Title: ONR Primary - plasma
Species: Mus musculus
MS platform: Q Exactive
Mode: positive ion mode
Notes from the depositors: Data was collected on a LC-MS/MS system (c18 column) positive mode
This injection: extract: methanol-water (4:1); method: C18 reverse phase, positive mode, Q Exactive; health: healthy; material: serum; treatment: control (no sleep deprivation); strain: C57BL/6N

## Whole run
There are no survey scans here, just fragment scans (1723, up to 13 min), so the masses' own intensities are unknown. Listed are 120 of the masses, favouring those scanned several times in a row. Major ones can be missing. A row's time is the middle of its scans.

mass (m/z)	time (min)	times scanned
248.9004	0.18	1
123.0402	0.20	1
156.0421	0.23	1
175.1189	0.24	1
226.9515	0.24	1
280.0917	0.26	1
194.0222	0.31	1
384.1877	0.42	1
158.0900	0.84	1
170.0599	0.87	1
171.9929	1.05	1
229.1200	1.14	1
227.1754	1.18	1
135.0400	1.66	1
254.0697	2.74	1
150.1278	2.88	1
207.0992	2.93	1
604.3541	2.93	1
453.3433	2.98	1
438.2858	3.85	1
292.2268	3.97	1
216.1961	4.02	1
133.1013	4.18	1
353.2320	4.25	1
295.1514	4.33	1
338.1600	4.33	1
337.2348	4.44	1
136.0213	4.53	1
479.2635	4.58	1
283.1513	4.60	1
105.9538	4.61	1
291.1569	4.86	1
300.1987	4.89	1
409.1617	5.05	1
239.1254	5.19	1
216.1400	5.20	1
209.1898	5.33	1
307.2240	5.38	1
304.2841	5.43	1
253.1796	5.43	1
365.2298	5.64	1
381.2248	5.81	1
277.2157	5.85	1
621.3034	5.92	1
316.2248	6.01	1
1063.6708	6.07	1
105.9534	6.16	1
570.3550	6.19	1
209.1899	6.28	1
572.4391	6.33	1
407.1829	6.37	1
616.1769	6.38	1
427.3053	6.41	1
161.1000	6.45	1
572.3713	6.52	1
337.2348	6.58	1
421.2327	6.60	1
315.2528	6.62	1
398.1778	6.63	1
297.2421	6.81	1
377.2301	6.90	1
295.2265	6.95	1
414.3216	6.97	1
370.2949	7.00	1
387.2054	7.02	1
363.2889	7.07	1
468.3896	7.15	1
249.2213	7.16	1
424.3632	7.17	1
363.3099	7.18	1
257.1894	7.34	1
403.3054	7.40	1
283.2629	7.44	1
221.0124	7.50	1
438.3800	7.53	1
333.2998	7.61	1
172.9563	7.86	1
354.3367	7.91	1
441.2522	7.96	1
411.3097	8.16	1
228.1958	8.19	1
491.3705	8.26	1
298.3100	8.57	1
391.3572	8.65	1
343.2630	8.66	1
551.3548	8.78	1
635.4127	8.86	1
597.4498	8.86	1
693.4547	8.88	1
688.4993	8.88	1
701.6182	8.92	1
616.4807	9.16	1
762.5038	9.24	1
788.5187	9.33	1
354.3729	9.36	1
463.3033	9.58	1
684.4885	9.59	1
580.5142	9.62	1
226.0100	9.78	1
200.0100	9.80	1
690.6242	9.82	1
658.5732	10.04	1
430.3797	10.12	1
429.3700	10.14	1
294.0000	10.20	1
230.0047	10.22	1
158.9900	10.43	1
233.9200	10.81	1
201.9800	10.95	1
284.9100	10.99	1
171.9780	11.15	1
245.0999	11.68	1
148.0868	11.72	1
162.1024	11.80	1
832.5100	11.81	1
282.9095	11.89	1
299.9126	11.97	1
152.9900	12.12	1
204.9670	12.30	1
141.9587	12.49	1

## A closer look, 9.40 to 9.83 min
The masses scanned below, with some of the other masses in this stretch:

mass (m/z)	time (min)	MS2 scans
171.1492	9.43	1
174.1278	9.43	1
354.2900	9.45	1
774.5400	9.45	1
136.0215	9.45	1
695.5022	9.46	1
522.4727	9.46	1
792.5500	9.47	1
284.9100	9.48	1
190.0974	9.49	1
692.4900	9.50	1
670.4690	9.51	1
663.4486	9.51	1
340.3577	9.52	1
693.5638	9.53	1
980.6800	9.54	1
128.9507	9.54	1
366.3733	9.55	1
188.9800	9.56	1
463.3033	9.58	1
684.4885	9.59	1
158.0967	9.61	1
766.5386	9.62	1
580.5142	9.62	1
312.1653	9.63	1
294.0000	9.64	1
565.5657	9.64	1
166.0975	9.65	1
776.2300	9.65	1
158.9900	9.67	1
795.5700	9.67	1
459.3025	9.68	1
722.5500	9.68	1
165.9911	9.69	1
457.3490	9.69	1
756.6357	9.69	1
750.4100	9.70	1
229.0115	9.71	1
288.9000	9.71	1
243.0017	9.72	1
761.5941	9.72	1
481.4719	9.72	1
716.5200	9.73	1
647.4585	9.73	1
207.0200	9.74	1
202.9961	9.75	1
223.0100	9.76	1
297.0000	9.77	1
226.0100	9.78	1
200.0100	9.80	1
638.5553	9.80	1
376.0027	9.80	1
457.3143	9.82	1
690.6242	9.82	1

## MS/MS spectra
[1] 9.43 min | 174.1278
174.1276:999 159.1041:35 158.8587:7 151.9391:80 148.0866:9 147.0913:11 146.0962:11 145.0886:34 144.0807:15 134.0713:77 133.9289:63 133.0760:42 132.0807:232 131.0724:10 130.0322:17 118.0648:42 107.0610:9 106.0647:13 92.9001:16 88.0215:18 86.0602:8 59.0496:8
[M+H]+ of C12H15N; best candidate, uncertain: 2,2,4-Trimethyl-1,2-dihydroquinoline, CC1=CC(C)(C)Nc2ccccc21.
Chance of each structure for C12H15N [M+H]+:
- 2,2,4-Trimethyl-1,2-dihydroquinoline, CC1=CC(C)(C)Nc2ccccc21: 62%
- none of these: 38%
Annotated peaks:
- 106.0647 C7H8N+ (C5H8 lost)
- 118.0648 C8H8N+ (C4H8 lost)
- 132.0807 C9H10N+ (C3H6 lost)
- 144.0807 C10H10N+ (C2H6 lost)
- 145.0886 C10H11N+•
- 146.0962 C10H12N+ (C2H4 lost)
- 159.1041 C11H13N+•
- 174.1276 C12H16N+ (precursor)

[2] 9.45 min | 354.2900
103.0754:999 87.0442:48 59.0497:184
By mass alone: 103.0754 C5H11O2+, 59.0497 C3H7O+. No confident formula. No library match.

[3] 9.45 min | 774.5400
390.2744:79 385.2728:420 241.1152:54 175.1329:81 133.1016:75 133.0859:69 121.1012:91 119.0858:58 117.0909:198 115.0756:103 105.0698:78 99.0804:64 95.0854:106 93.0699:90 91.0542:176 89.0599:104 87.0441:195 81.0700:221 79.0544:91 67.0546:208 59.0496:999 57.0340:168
By mass alone: 133.1016 C10H13+, 133.0859 C6H13O3+, 121.1012 C9H13+, 119.0858 C9H11+, 117.0909 C6H13O2+, 115.0756 C6H11O2+, 105.0698 C8H9+, 99.0804 C6H11O+, 95.0854 C7H11+, 93.0699 C7H9+, 91.0542 C7H7+, 89.0599 C4H9O2+, 87.0441 C4H7O2+, 81.0700 C6H9+, 79.0544 C6H7+, 67.0546 C5H7+, 59.0496 C3H7O+, 57.0340 C3H5O+. Commonly read as 91.0542 (benzyl or tropylium), though other structures fit. No confident formula. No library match.

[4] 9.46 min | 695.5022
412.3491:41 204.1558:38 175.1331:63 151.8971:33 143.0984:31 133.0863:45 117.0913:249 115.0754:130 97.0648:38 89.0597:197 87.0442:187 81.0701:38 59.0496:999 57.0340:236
Tentative formulas, best first: C47H67O4+, score 0.54. The first would be C47H66O4 as [M+H]+. Assuming C47H67O4+: assigned ions: 175.1331 C9H19O3+, 117.0913 C6H13O2+, 115.0754 C6H11O2+, 87.0442 C4H7O2+, 59.0496 C3H7O+, 57.0340 C3H5O+. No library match.

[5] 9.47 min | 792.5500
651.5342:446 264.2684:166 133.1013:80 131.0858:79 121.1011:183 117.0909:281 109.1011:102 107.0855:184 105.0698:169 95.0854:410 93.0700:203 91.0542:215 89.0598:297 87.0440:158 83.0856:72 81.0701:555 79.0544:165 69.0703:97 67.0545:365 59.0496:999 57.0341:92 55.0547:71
Fragments are those of a phosphatidylethanolamine. Mass fits PE 40:6, C45H78NO8P, as [M+H]+.
Annotated peaks:
- 55.0547 C4H7+
- 57.0341 C3H5O+
- 59.0496 C3H7O+
- 67.0545 C5H7+
- 69.0703 C5H9+
- 79.0544 C6H7+
- 81.0701 C6H9+
- 83.0856 C6H11+
- 87.0440 C4H7O2+
- 91.0542 C7H7+
- 93.0700 C7H9+
- 95.0854 C7H11+
- 105.0698 C8H9+
- 107.0855 C8H11+
- 109.1011 C8H13+
- 117.0909 C6H13O2+
- 121.1011 C9H13+
- 131.0858 C10H11+
- 133.1013 C10H13+
- 264.2684 C18H34N+
- 651.5342 C43H71O4+

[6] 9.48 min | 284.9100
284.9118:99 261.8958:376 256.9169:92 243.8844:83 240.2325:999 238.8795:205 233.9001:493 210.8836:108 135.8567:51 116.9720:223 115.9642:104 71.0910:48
Reads as inorganic or metal-containing ion.

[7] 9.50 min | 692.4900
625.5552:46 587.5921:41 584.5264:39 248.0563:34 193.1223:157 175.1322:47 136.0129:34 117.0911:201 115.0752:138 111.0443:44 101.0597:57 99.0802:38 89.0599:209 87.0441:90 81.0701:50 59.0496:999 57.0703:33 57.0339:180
By mass alone: 117.0911 C6H13O2+, 115.0752 C6H11O2+, 101.0597 C5H9O2+, 89.0599 C4H9O2+, 87.0441 C4H7O2+, 59.0496 C3H7O+, 57.0339 C3H5O+. Commonly read as 89.0599 (polyethylene glycol unit), though other structures fit. Tentative formulas, best first: C43H66NO6+, score 0.10. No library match.

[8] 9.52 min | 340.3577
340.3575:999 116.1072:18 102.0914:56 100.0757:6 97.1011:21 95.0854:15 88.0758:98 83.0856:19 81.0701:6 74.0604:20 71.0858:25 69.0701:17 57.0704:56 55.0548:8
Tentatively Docosanamide, CCCCCCCCCCCCCCCCCCCCCC(N)=O or a related isomer (C22H45NO, [M+H]+).
Annotated peaks:
- 55.0548 C4H7+
- 57.0704 C4H9+
- 69.0701 C5H9+
- 71.0858 C5H11+
- 74.0604 C3H8NO+
- 81.0701 C6H9+
- 83.0856 C6H11+
- 88.0758 C4H10NO+
- 95.0854 C7H11+
- 97.1011 C7H13+
- 100.0757 C5H10NO+
- 102.0914 C5H12NO+
- 116.1072 C6H14NO+
- 340.3575 C22H46NO+ (precursor)

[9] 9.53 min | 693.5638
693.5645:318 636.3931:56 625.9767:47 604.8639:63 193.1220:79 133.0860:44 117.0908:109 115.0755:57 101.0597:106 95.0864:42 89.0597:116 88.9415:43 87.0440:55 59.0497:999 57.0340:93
By mass alone: 117.0908 C6H13O2+, 115.0755 C6H11O2+, 101.0597 C5H9O2+, 89.0597 C4H9O2+, 87.0440 C4H7O2+, 59.0497 C3H7O+, 57.0340 C3H5O+. Tentative formulas, best first: C42H77O7+, score 0.29. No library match.

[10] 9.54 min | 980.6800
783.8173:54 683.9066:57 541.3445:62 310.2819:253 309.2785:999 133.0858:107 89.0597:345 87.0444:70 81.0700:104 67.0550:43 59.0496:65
By mass alone: 133.0858 C6H13O3+, 89.0597 C4H9O2+, 87.0444 C4H7O2+, 81.0700 C6H9+, 59.0496 C3H7O+. Commonly read as 89.0597 (polyethylene glycol unit), though other structures fit. No confident formula. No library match.

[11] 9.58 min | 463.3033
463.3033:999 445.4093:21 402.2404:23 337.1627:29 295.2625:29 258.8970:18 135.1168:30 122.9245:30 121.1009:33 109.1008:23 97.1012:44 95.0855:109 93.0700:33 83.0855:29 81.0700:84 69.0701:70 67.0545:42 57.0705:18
By mass alone: 135.1168 C10H15+, 121.1009 C9H13+, 109.1008 C8H13+, 97.1012 C7H13+, 95.0855 C7H11+, 93.0700 C7H9+, 83.0855 C6H11+, 81.0700 C6H9+, 69.0701 C5H9+, 67.0545 C5H7+, 57.0705 C4H9+. Tentative formulas, best first: C25H44NaO6+, score 0.20. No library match.

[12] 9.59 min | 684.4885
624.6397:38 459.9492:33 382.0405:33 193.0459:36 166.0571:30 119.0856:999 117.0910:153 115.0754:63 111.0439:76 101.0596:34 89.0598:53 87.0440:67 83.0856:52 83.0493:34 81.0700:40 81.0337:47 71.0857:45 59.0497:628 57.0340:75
By mass alone: 119.0856 C9H11+, 117.0910 C6H13O2+, 115.0754 C6H11O2+, 111.0439 C6H7O2+, 89.0598 C4H9O2+, 87.0440 C4H7O2+, 83.0856 C6H11+, 59.0497 C3H7O+, 57.0340 C3H5O+. Tentative formulas, best first: C34H70NO12+, score 0.43. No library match.

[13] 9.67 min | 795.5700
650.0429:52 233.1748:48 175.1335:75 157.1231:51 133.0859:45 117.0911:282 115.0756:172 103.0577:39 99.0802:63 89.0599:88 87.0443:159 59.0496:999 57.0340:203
By mass alone: 117.0911 C6H13O2+, 115.0756 C6H11O2+, 99.0802 C6H11O+, 89.0599 C4H9O2+, 87.0443 C4H7O2+, 59.0496 C3H7O+, 57.0340 C3H5O+. No confident formula. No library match.

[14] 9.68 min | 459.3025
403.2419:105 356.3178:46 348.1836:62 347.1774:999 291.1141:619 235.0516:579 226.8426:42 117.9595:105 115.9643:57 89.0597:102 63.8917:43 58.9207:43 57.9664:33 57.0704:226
C28H44O3P+; most likely C28H43O3P as [M+H]+. No structure assigned.
Chance of each structure for C28H43O3P [M+H]+:
- bis(2,4-ditert-butylphenyl) hydrogen phosphite, CC(C)(C)c1ccc(OP(O)Oc2ccc(C(C)(C)C)cc2C(C)(C)C)c(C(C)(C)C)c1: 29%
- bis(3,5-ditert-butylphenyl) hydrogen phosphite, CC(C)(C)c1cc(OP(O)Oc2cc(C(C)(C)C)cc(C(C)(C)C)c2)cc(C(C)(C)C)c1: 3%
- bis(3,4-ditert-butylphenyl) hydrogen phosphite, CC(C)(C)c1ccc(OP(O)Oc2ccc(C(C)(C)C)c(C(C)(C)C)c2)cc1C(C)(C)C: 3%
- none of these: 65%
Annotated peaks:
- 57.0704 C4H9+
- 235.0516 C12H12O3P+
- 291.1141 C16H20O3P+
- 347.1774 C20H28O3P+

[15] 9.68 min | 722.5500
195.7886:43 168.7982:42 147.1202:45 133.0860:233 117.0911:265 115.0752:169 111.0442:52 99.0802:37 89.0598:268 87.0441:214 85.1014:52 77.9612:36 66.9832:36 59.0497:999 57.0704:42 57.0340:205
By mass alone: 133.0860 C6H13O3+, 117.0911 C6H13O2+, 115.0752 C6H11O2+, 111.0442 C6H7O2+, 89.0598 C4H9O2+, 87.0441 C4H7O2+, 85.1014 C6H13+, 59.0497 C3H7O+, 57.0340 C3H5O+. Commonly read as 133.0860 (polyethylene glycol unit), 89.0598 (polyethylene glycol unit), though other structures fit. No confident formula. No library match.

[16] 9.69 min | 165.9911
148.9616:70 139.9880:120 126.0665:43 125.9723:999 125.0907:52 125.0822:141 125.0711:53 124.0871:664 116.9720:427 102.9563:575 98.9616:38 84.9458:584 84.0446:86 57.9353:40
Reads as inorganic or metal-containing ion.

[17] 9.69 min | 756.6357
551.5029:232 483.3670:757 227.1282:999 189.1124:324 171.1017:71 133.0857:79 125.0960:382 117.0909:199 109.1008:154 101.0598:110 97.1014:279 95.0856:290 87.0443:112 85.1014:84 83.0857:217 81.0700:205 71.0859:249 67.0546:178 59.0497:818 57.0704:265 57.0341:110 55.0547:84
Best ion formula, uncertain: C44H86NO8+.
Annotated peaks:
- 55.0547 C4H7+
- 57.0341 C3H5O+
- 57.0704 C4H9+
- 59.0497 C3H7O+
- 67.0546 C5H7+
- 71.0859 C5H11+
- 81.0700 C6H9+
- 83.0857 C6H11+
- 85.1014 C6H13+
- 87.0443 C4H7O2+
- 95.0856 C7H11+
- 97.1014 C7H13+
- 101.0598 C5H9O2+
- 109.1008 C8H13+
- 117.0909 C6H13O2+
- 125.0960 C8H13O+
- 171.1017 C9H15O3+
- 189.1124 C9H17O4+
- 227.1282 C12H19O4+
- 483.3670 C28H51O6+
- 551.5029 C35H67O4+

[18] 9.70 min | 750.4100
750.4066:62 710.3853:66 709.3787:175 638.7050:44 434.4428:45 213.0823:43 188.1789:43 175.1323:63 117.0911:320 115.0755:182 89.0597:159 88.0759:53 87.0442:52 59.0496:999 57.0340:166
By mass alone: 117.0911 C6H13O2+, 115.0755 C6H11O2+, 89.0597 C4H9O2+, 88.0759 C4H10NO+, 87.0442 C4H7O2+, 59.0496 C3H7O+, 57.0340 C3H5O+. Commonly read as 89.0597 (polyethylene glycol unit), though other structures fit. No confident formula. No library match.

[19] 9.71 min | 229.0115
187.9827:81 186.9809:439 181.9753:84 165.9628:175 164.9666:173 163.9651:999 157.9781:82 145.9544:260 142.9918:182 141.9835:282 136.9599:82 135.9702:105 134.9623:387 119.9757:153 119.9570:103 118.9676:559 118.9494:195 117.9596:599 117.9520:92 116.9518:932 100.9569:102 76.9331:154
Reads as inorganic or metal-containing ion.

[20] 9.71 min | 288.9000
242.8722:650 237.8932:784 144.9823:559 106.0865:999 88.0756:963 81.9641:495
Reads as inorganic or metal-containing ion.

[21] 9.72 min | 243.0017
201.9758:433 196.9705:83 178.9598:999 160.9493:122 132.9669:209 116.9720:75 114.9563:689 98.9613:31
Reads as inorganic or metal-containing ion.

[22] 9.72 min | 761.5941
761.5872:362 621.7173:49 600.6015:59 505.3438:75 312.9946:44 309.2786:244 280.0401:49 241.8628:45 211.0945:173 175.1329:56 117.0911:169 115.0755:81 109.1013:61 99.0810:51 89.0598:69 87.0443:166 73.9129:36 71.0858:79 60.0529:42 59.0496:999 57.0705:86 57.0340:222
Best ion formula, uncertain: C44H82NaO8+.
Annotated peaks:
- 57.0340 C3H5O+
- 57.0705 C4H9+
- 59.0496 C3H7O+
- 71.0858 C5H11+
- 87.0443 C4H7O2+
- 99.0810 C6H11O+
- 109.1013 C8H13+
- 115.0755 C6H11O2+
- 117.0911 C6H13O2+
- 175.1329 C9H19O3+
- 211.0945 C9H16NaO4+
- 309.2786 C20H37O2+
- 761.5872 C44H82NaO8+ (precursor)

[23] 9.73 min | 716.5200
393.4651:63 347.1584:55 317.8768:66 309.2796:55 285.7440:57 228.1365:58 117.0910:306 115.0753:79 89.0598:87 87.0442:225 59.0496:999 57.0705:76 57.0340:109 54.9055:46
[M+H]+ of C36H74O13; best candidate, uncertain: PPG (12), CC(O)COC(C)COC(C)COC(C)COC(C)COC(C)COC(C)COC(C)COC(C)COC(C)COC(C)COC(C)CO. The selected precursor is its M+1 isotope peak.

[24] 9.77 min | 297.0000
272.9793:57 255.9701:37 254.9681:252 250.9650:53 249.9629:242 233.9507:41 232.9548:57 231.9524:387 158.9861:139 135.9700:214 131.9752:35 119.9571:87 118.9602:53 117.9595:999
Reads as inorganic or metal-containing ion.

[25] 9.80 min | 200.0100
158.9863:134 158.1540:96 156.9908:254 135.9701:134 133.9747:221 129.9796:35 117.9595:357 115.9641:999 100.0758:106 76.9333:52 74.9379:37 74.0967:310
Reads as inorganic or metal-containing ion.

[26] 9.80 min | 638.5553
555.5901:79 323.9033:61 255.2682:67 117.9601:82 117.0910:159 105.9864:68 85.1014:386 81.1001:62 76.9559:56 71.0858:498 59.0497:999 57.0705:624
C35H76NO8+; most likely C35H72O8 as [M+NH4]+. No structure assigned.
Chance of each structure for C35H72O8 [M+NH4]+:
- CCCCCCCCCCCCCCOCC(C)OCC(C)OCC(C)OCC(C)OCC(C)OCC(C)OCC(C)O (in silico): 16%
- none of these: 84%
Annotated peaks:
- 57.0705 C4H9+
- 59.0497 C3H7O+
- 71.0858 C5H11+
- 85.1014 C6H13+
- 117.0910 C6H13O2+
- 255.2682 C17H35O+

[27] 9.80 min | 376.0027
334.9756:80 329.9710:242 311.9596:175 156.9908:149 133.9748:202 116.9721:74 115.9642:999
Reads as inorganic or metal-containing ion.

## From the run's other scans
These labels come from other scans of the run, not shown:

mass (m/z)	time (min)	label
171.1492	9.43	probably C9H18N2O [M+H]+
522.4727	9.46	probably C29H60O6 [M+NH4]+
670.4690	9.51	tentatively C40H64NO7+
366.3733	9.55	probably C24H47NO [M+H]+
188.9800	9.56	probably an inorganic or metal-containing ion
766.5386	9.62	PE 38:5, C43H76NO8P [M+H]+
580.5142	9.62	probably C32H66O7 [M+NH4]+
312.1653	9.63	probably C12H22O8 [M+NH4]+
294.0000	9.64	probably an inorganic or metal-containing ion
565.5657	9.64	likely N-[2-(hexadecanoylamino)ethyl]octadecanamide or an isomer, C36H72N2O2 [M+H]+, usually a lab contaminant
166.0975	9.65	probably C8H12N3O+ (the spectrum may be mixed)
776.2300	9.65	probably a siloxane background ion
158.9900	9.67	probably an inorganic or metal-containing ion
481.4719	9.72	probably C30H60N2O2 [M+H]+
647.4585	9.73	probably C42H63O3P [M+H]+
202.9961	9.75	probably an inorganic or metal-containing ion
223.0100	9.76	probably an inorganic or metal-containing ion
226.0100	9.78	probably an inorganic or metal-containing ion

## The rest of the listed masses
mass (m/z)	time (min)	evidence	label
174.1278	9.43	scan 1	tentatively 2,2,4-Trimethyl-1,2-dihydroquinoline, C12H15N [M+H]+, usually a lab contaminant
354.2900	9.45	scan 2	unlabelled
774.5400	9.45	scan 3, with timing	probably [M+H-H2O]+ of the molecule that gives 792.5500 (PE 40:6)
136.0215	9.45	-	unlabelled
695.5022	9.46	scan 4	unlabelled
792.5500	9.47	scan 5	PE 40:6, C45H78NO8P [M+H]+
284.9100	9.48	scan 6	probably an inorganic or metal-containing ion
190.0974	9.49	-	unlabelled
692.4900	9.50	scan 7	unlabelled
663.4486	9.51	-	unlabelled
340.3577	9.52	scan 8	tentatively Docosanamide or an isomer, C22H45NO [M+H]+, usually a lab contaminant
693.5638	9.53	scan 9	unlabelled
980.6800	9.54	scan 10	unlabelled
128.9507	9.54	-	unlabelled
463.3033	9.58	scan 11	unlabelled
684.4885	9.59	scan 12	unlabelled
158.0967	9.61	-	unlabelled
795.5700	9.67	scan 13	unlabelled
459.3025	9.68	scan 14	probably C28H43O3P [M+H]+
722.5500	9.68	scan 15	unlabelled
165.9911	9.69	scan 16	probably an inorganic or metal-containing ion
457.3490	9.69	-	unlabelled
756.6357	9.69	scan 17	tentatively C44H86NO8+
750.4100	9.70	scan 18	unlabelled
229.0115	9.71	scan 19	probably an inorganic or metal-containing ion
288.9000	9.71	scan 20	probably an inorganic or metal-containing ion
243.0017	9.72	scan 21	probably an inorganic or metal-containing ion
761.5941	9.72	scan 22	tentatively C44H82NaO8+
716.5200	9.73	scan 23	perhaps an isotope peak of C36H75O13+
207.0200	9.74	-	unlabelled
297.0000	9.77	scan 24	probably an inorganic or metal-containing ion
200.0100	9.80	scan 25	probably an inorganic or metal-containing ion
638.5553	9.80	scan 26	probably C35H72O8 [M+NH4]+
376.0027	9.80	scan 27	probably an inorganic or metal-containing ion
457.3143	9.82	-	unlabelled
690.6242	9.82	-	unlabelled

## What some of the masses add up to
- At 9.47 min, 2 masses probably come from one molecule, PE 40:6 (C45H78NO8P): 792.5500 [M+H]+ and 774.5400 [M+H-H2O]+.